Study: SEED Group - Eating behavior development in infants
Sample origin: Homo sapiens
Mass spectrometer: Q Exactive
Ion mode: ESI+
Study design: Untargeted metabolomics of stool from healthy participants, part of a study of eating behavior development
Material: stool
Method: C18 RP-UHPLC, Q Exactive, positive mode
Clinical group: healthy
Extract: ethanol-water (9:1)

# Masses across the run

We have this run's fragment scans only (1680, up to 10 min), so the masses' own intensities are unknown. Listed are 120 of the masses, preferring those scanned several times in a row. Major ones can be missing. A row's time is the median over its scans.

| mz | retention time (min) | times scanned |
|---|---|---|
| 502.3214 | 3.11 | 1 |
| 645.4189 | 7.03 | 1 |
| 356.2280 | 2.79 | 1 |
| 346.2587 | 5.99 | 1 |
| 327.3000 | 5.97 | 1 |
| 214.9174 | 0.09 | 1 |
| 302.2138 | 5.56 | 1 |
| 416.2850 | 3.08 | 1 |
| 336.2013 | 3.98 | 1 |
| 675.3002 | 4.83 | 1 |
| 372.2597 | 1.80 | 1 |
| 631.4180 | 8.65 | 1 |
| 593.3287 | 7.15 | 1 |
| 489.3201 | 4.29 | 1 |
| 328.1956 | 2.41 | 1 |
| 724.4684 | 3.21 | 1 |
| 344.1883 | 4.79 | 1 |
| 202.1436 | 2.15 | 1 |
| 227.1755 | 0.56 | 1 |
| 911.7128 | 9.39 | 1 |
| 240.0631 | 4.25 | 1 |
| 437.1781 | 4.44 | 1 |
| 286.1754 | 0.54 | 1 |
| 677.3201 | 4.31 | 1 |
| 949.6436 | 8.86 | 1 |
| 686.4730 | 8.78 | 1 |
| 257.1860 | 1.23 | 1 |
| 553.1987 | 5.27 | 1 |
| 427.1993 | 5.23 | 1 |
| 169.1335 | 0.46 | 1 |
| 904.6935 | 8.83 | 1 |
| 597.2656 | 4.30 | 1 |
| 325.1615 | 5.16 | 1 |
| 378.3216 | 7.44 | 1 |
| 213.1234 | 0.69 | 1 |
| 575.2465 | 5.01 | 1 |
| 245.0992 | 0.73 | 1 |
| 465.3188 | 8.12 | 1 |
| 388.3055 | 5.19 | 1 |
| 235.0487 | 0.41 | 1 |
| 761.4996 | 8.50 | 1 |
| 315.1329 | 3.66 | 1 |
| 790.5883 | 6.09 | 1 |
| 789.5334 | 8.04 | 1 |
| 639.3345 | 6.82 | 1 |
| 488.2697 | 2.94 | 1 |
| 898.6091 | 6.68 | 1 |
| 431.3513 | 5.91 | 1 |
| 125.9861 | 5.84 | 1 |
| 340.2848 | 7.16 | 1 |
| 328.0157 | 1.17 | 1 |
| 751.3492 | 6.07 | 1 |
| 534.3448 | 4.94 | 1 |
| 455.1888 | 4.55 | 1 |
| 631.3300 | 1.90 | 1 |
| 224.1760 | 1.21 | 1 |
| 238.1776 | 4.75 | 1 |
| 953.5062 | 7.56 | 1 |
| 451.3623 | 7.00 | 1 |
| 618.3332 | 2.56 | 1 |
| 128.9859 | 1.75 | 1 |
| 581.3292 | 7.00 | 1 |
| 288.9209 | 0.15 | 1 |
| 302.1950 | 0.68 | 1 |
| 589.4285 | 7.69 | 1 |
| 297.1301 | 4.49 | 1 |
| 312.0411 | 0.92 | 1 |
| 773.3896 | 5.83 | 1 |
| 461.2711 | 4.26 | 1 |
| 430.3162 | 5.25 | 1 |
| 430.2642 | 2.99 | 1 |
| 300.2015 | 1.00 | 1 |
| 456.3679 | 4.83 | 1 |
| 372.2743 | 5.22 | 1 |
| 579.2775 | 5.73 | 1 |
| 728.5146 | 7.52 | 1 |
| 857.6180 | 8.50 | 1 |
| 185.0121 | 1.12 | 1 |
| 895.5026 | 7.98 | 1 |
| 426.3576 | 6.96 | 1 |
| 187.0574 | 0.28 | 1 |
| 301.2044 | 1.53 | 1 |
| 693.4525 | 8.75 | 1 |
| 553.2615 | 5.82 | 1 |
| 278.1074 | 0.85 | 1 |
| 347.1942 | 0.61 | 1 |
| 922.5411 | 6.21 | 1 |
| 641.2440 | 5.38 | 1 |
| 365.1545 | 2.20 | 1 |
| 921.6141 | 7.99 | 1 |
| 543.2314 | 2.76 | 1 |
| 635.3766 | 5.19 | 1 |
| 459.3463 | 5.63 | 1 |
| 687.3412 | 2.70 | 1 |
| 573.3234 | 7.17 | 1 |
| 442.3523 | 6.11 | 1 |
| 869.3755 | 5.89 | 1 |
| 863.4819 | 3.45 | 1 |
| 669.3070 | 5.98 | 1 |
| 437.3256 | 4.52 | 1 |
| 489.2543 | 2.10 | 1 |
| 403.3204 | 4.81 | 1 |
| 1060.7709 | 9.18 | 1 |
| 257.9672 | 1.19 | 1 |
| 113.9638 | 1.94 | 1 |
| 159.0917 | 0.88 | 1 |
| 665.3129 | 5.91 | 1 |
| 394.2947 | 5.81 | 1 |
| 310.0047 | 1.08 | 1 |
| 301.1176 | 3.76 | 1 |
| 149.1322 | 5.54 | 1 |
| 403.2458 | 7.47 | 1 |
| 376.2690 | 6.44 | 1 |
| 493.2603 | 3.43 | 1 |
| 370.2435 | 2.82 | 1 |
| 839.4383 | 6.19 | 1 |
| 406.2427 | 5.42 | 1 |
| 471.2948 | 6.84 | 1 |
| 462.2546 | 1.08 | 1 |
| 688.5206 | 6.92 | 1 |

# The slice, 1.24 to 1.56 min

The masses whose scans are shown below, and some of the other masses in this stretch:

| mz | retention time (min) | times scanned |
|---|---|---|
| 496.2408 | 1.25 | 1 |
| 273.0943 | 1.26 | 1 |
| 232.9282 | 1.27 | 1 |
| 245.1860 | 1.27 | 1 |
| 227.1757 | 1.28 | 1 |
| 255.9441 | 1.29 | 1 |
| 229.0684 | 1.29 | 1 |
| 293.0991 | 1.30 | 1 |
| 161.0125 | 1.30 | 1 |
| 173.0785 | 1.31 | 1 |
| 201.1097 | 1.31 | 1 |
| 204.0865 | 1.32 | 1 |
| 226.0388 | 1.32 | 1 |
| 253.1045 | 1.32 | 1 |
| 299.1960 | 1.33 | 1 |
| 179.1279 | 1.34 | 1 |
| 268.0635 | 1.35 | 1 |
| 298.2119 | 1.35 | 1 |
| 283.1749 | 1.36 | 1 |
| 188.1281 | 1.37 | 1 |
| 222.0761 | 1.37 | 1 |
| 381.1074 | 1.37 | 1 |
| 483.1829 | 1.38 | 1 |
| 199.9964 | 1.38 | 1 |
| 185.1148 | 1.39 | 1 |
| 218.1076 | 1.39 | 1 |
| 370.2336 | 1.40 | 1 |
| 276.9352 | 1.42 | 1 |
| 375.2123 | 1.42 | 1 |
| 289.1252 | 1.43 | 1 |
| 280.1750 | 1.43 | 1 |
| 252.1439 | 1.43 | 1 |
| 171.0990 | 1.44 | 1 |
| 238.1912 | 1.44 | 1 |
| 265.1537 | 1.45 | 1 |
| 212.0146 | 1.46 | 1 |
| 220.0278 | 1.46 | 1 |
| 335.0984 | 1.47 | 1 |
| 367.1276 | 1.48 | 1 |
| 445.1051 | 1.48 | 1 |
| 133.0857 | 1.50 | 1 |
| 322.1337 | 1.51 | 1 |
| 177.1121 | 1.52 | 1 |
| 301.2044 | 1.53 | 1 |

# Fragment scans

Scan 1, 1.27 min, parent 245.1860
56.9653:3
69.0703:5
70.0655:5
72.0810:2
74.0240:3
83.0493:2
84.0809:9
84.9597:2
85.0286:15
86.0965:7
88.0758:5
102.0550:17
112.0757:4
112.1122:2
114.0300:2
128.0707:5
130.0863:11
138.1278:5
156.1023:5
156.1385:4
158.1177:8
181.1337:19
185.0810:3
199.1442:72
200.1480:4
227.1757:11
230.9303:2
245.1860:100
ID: The ion is C12H25N2O3+. Estimated probability 0.99.
Peak assignments:
69.0703 = C5H9+
70.0655 = C4H8N+
74.0240 = C2H4NO2+
84.0809 = C5H10N+
85.0286 = C4H5O2+
86.0965 = C5H12N+
88.0758 = C4H10NO+
102.0550 = C4H8NO2+
112.0757 = C6H10NO+
128.0707 = C6H10NO2+
130.0863 = C6H12NO2+
138.1278 = C9H16N+
156.1023 = C8H14NO2+ (C4H11NO lost)
156.1385 = C9H18NO+ (C3H7NO2 lost)
158.1177 = C8H16NO2+ (C4H9NO lost)
181.1337 = C10H17N2O+
199.1442 = C10H19N2O2+ (C2H6O lost)
227.1757 = C12H23N2O2+ (H2O lost)
245.1860 = C12H25N2O3+ precursor

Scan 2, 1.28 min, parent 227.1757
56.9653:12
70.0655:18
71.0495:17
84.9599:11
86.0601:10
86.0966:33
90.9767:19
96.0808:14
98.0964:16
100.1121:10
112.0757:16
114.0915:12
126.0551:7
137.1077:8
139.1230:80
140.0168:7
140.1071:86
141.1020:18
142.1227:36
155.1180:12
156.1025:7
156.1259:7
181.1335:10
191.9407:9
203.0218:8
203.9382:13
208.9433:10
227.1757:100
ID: Likely formula C12H22N2O2 ([M+H]+, ion C12H23N2O2+). A better scan would help confirm this. Estimated probability 0.73.
Peak assignments:
70.0655 = C4H8N+
71.0495 = C4H7O+
86.0601 = C4H8NO+
86.0966 = C5H12N+
96.0808 = C6H10N+
98.0964 = C6H12N+
100.1121 = C6H14N+
112.0757 = C6H10NO+
114.0915 = C6H12NO+
126.0551 = C6H8NO2+
137.1077 = C8H13N2+ (C4H10O2 lost)
139.1230 = C8H15N2+ (C4H8O2 lost)
140.1071 = C8H14NO+ (C4H9NO lost)
141.1020 = C7H13N2O+ (C5H10O lost)
142.1227 = C8H16NO+ (C4H7NO lost)
155.1180 = C8H15N2O+ (C4H8O lost)
156.1025 = C8H14NO2+ (C4H9N lost)
181.1335 = C10H17N2O+ (C2H6O lost)
227.1757 = C12H23N2O2+ precursor

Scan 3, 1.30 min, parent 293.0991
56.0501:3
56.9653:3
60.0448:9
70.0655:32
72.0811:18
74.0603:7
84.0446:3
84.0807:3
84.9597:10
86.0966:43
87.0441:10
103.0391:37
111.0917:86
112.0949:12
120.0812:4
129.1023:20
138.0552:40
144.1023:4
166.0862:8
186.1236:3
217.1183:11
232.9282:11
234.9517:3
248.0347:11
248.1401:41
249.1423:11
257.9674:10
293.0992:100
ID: Fragments with one fitting formula: 129.1023 C6H13N2O+, 111.0917 C6H11N2+, 103.0391 C4H7O3+, 87.0441 C4H7O2+, 86.0966 C5H12N+, 74.0603 C3H8NO+, 72.0811 C4H10N+, 70.0655 C4H8N+, 60.0448 C2H6NO+. Often a marker: 86.0966 (leucine or isoleucine immonium), 70.0655 (proline immonium); isomers are possible. No formula scored well. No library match.

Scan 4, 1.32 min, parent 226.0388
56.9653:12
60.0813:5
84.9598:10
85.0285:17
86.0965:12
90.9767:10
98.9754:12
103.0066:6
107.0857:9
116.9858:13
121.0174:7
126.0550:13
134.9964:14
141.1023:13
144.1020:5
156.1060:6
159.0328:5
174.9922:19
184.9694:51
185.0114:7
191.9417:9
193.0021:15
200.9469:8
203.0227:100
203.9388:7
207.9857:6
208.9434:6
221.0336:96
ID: Fragments with one fitting formula: 86.0965 C5H12N+, 85.0285 C4H5O2+, 60.0813 C3H10N+. Often a marker: 85.0285 (the acylcarnitine marker); isomers are possible. No formula scored well. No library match.

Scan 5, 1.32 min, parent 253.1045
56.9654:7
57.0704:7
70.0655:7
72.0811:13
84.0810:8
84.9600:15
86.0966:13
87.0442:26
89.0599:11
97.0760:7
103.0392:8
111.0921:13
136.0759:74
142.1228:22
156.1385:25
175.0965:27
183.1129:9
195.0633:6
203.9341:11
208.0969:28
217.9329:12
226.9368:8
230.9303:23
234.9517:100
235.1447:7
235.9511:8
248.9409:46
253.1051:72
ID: Fragments with one fitting formula: 136.0759 C8H10NO+, 111.0921 C6H11N2+, 103.0392 C4H7O3+, 97.0760 C5H9N2+, 89.0599 C4H9O2+, 87.0442 C4H7O2+, 86.0966 C5H12N+, 84.0810 C5H10N+, 72.0811 C4H10N+, 70.0655 C4H8N+, 57.0704 C4H9+. Often a marker: 136.0759 (tyrosine immonium); isomers are possible. No formula scored well. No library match.

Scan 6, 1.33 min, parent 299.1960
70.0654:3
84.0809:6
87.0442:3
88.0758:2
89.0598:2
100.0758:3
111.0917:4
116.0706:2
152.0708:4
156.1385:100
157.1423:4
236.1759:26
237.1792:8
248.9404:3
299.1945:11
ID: Ion formula probably C15H27N2O4+. Estimated probability 0.64.
Peak assignments:
84.0809 = C5H10N+
156.1385 = C9H18NO+
299.1945 = C15H27N2O4+ precursor

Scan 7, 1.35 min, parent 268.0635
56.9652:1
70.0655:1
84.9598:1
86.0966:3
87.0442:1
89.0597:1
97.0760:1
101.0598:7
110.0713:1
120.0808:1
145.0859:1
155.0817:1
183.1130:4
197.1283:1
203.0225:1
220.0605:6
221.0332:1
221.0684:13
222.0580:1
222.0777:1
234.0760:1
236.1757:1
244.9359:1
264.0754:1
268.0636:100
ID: Precursor loses CH4S to 220.0605. Ranked ion formulas (unconfirmed): C12H14NO4S+ 0.72. Top candidate: [M+H]+ of C12H13NO4S. If C12H14NO4S+: fragments: 234.0760 C12H12NO4+, 222.0580 C11H12NO2S+, 220.0605 C11H10NO4+, 120.0808 C8H10N+, 101.0598 C5H9O2+, 89.0597 C4H9O2+, 87.0442 C4H7O2+, 70.0655 C4H8N+. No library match.

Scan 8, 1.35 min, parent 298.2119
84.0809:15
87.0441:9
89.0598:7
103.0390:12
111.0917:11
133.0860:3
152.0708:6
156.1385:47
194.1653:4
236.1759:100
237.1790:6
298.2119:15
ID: Fragments with one fitting formula: 156.1385 C9H18NO+, 152.0708 C8H10NO2+, 111.0917 C6H11N2+, 103.0390 C4H7O3+, 89.0598 C4H9O2+, 87.0441 C4H7O2+, 84.0809 C5H10N+. Ranked ion formulas (unconfirmed): C15H28N3O3+ 0.44. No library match.

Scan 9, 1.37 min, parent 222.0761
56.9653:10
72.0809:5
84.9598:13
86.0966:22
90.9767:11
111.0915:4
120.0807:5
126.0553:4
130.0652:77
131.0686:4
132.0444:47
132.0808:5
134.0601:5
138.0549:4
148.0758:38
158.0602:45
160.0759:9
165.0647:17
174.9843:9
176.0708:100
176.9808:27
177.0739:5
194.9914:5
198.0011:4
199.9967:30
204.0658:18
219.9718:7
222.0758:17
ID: Likely formula C11H11NO4 ([M+H]+, ion C11H12NO4+). Estimated probability 0.98.
Peak assignments:
120.0807 = C8H10N+
130.0652 = C9H8N+ (C2H4O4 lost)
132.0444 = C8H6NO+ (C3H6O3 lost)
132.0808 = C9H10N+ (C2H2O4 lost)
134.0601 = C8H8NO+ (C3H4O3 lost)
138.0549 = C7H8NO2+ (C4H4O2 lost)
148.0758 = C9H10NO+ (C2H2O3 lost)
158.0602 = C10H8NO+ (CH2O2 + H2O lost)
160.0759 = C10H10NO+ (CH2O3 lost)
176.0708 = C10H10NO2+ (CH2O2 lost)
204.0658 = C11H10NO3+ (H2O lost)
222.0758 = C11H12NO4+ precursor

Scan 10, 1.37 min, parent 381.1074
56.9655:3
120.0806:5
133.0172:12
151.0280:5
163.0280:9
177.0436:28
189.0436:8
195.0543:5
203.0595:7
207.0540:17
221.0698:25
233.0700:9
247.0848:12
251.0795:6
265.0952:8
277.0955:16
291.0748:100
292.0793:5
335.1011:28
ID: Precursor loses CH2O2 to 335.1011. Ranked ion formulas (unconfirmed): C12H21N4O8S+ 0.50. Top candidate: [M+H]+ of C12H20N4O8S. If C12H21N4O8S+: fragments: 335.1011 C11H19N4O6S+, 291.0748 C9H15N4O5S+, 277.0955 C9H17N4O4S+, 265.0952 C8H17N4O4S+, 247.0848 C8H15N4O3S+, 233.0700 C7H13N4O3S+, 221.0698 C6H13N4O3S+, 207.0540 C5H11N4O3S+, 203.0595 C6H11N4O2S+, 189.0436 C5H9N4O2S+, 177.0436 C4H9N4O2S+, 120.0806 C8H10N+. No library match.

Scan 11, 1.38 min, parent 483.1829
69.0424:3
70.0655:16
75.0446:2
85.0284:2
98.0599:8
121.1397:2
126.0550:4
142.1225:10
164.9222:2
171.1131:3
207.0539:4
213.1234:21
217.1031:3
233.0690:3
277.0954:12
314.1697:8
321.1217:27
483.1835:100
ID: Fragments with one fitting formula: 171.1131 C8H15N2O2+, 126.0550 C6H8NO2+, 98.0599 C5H8NO+, 85.0284 C4H5O2+, 75.0446 C3H7O2+, 70.0655 C4H8N+. Often a marker: 70.0655 (proline immonium); isomers are possible. No formula scored well. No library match.

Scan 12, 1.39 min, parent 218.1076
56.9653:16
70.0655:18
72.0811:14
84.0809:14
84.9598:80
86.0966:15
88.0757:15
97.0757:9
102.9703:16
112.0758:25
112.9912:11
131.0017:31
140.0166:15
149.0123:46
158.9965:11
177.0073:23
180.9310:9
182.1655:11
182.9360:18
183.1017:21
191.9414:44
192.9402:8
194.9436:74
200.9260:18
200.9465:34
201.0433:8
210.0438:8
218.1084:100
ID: Fragments with one fitting formula: 97.0757 C5H9N2+, 72.0811 C4H10N+, 70.0655 C4H8N+. Often a marker: 70.0655 (proline immonium); isomers are possible. No formula scored well. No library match.

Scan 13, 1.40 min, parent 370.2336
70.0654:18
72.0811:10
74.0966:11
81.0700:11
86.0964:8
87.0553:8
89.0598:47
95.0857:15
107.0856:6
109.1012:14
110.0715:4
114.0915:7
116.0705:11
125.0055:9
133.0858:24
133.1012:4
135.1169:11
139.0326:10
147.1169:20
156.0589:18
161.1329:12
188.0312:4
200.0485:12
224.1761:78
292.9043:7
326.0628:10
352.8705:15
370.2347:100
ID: Ion formula probably C18H32N3O5+. Another ion of the same compound would help confirm this. Estimated probability 0.80.
Peak assignments:
70.0654 = C4H8N+
72.0811 = C4H10N+
74.0966 = C4H12N+
81.0700 = C6H9+
86.0964 = C5H12N+
87.0553 = C3H7N2O+
95.0857 = C7H11+
107.0856 = C8H11+
109.1012 = C8H13+
110.0715 = C5H8N3+
114.0915 = C6H12NO+
116.0705 = C5H10NO2+
135.1169 = C10H15+
147.1169 = C11H15+
161.1329 = C12H17+
224.1761 = C12H22N3O+
370.2347 = C18H32N3O5+ precursor

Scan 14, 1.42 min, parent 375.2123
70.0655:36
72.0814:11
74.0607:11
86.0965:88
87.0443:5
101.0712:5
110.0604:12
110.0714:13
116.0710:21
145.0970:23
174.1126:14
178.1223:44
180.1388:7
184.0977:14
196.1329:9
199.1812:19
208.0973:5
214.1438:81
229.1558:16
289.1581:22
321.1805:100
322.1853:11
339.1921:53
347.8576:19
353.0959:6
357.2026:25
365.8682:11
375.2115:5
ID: Likely formula C17H30N2O7 ([M+H]+, ion C17H31N2O7+). Estimated probability 0.88. Likely class: Carboxylic acids and derivatives.
Peak assignments:
70.0655 = C4H8N+
72.0814 = C4H10N+
74.0607 = C3H8NO+
86.0965 = C5H12N+
87.0443 = C4H7O2+
101.0712 = C4H9N2O+
110.0604 = C6H8NO+
116.0710 = C5H10NO2+
145.0970 = C6H13N2O2+
174.1126 = C8H16NO3+
178.1223 = C11H16NO+
180.1388 = C11H18NO+
184.0977 = C9H14NO3+
196.1329 = C11H18NO2+
199.1812 = C11H23N2O+
214.1438 = C11H20NO3+
229.1558 = C11H21N2O3+
321.1805 = C17H25N2O4+ (3 H2O lost)
339.1921 = C17H27N2O5+ (2 H2O lost)
357.2026 = C17H29N2O6+ (H2O lost)
375.2115 = C17H31N2O7+ precursor

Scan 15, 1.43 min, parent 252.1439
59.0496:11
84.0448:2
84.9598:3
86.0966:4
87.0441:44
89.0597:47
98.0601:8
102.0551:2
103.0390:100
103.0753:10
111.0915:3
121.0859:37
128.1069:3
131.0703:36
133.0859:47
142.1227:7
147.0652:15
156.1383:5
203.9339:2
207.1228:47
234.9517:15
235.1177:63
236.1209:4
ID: The ion is C10H22NO6+. Estimated probability 0.98.
Peak assignments:
59.0496 = C3H7O+
87.0441 = C4H7O2+
89.0597 = C4H9O2+
103.0390 = C4H7O3+
103.0753 = C5H11O2+
121.0859 = C5H13O3+
131.0703 = C6H11O3+
147.0652 = C6H11O4+
156.1383 = C9H18NO+ (CH4O5 lost)
207.1228 = C9H19O5+ (CH3NO lost)
235.1177 = C10H19O6+ (NH3 lost)

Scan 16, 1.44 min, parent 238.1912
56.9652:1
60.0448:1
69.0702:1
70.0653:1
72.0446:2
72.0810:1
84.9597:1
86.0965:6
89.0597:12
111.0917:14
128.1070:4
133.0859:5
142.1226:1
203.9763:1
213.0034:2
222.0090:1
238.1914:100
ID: Ion formula probably C13H24N3O+. Another ion of the same compound would help confirm this. Estimated probability 0.76.
Peak assignments:
60.0448 = C2H6NO+
69.0702 = C5H9+
72.0446 = C3H6NO+
86.0965 = C5H12N+
111.0917 = C6H11N2+
128.1070 = C7H14NO+
238.1914 = C13H24N3O+ precursor

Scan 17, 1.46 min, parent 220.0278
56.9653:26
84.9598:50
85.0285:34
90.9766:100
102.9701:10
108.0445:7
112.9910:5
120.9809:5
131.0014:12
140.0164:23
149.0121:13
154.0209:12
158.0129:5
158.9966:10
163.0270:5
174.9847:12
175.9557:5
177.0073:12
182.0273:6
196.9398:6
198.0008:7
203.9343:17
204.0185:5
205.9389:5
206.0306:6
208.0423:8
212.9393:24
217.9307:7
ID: Fragments with one fitting formula: 108.0445 C6H6NO+, 85.0285 C4H5O2+. No formula scored well. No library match.

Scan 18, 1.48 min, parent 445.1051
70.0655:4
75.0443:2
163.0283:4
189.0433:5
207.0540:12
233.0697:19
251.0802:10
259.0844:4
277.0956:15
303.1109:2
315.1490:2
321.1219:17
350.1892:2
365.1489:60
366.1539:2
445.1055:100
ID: Precursor loses SO3 to 365.1489. Fragments with one fitting formula: 70.0655 C4H8N+. No formula scored well. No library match.

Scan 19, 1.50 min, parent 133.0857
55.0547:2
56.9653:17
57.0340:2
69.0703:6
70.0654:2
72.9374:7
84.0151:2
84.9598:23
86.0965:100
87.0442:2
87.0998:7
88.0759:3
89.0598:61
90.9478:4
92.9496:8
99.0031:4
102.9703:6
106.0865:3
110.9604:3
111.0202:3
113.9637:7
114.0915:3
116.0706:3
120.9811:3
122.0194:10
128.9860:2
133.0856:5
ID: Fragments with one fitting formula: 89.0598 C4H9O2+, 69.0703 C5H9+. Often a marker: 89.0598 (polyethylene glycol unit); isomers are possible. No formula scored well. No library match.

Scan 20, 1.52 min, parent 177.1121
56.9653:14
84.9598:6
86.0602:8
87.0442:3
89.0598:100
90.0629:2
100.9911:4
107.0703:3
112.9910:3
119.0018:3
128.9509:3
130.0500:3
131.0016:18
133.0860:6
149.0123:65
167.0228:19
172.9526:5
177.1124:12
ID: The ion is C8H17O4+.

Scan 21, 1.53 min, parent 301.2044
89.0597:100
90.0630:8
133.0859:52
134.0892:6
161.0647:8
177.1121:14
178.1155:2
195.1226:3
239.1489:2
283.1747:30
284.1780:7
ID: Likely Hexaethylene glycol, OCCOCCOCCOCCOCCOCCO (C12H26O7, [M+NH4]+). The selected precursor is its M+1 isotope peak. Estimated probability 0.74.

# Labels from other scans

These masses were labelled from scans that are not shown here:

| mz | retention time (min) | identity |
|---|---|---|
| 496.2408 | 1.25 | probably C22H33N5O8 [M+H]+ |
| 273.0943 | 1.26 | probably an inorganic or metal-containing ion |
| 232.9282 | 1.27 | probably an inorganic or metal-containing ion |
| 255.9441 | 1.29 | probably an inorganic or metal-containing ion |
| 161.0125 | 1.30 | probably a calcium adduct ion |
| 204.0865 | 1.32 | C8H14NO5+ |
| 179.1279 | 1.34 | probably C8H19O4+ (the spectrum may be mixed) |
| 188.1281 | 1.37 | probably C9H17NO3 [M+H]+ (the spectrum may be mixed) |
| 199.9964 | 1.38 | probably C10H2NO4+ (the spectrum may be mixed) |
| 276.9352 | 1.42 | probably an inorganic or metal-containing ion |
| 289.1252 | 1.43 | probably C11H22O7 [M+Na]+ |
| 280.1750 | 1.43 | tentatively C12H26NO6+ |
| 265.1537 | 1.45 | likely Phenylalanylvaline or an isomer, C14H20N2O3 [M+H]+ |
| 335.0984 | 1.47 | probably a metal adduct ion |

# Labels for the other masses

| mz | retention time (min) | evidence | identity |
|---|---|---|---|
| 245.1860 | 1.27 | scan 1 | C12H25N2O3+ |
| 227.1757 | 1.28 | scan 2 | probably C12H22N2O2 [M+H]+ |
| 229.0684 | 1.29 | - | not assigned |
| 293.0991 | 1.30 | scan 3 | not assigned |
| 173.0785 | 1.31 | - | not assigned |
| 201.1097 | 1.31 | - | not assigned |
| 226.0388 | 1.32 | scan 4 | not assigned |
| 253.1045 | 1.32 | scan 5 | not assigned |
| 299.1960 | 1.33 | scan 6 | tentatively C15H27N2O4+ |
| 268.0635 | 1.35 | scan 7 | not assigned |
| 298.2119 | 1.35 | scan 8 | not assigned |
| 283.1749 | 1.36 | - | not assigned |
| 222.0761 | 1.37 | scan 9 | probably C11H11NO4 [M+H]+ |
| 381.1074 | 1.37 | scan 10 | not assigned |
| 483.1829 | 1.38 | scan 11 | not assigned |
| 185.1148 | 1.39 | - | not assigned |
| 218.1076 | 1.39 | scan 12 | not assigned |
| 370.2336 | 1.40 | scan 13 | tentatively C18H32N3O5+ |
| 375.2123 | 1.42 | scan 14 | probably C17H30N2O7 [M+H]+ |
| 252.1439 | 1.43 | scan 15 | C10H22NO6+ |
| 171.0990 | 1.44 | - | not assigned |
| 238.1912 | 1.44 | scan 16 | tentatively C13H24N3O+ |
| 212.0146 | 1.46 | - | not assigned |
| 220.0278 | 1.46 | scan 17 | not assigned |
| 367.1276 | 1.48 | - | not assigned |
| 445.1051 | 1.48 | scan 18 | not assigned |
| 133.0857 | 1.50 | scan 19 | not assigned |
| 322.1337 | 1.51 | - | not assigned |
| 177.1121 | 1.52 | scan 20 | probably C8H17O4+ |
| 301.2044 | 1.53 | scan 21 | perhaps an isotope peak of C12H30NO7+ |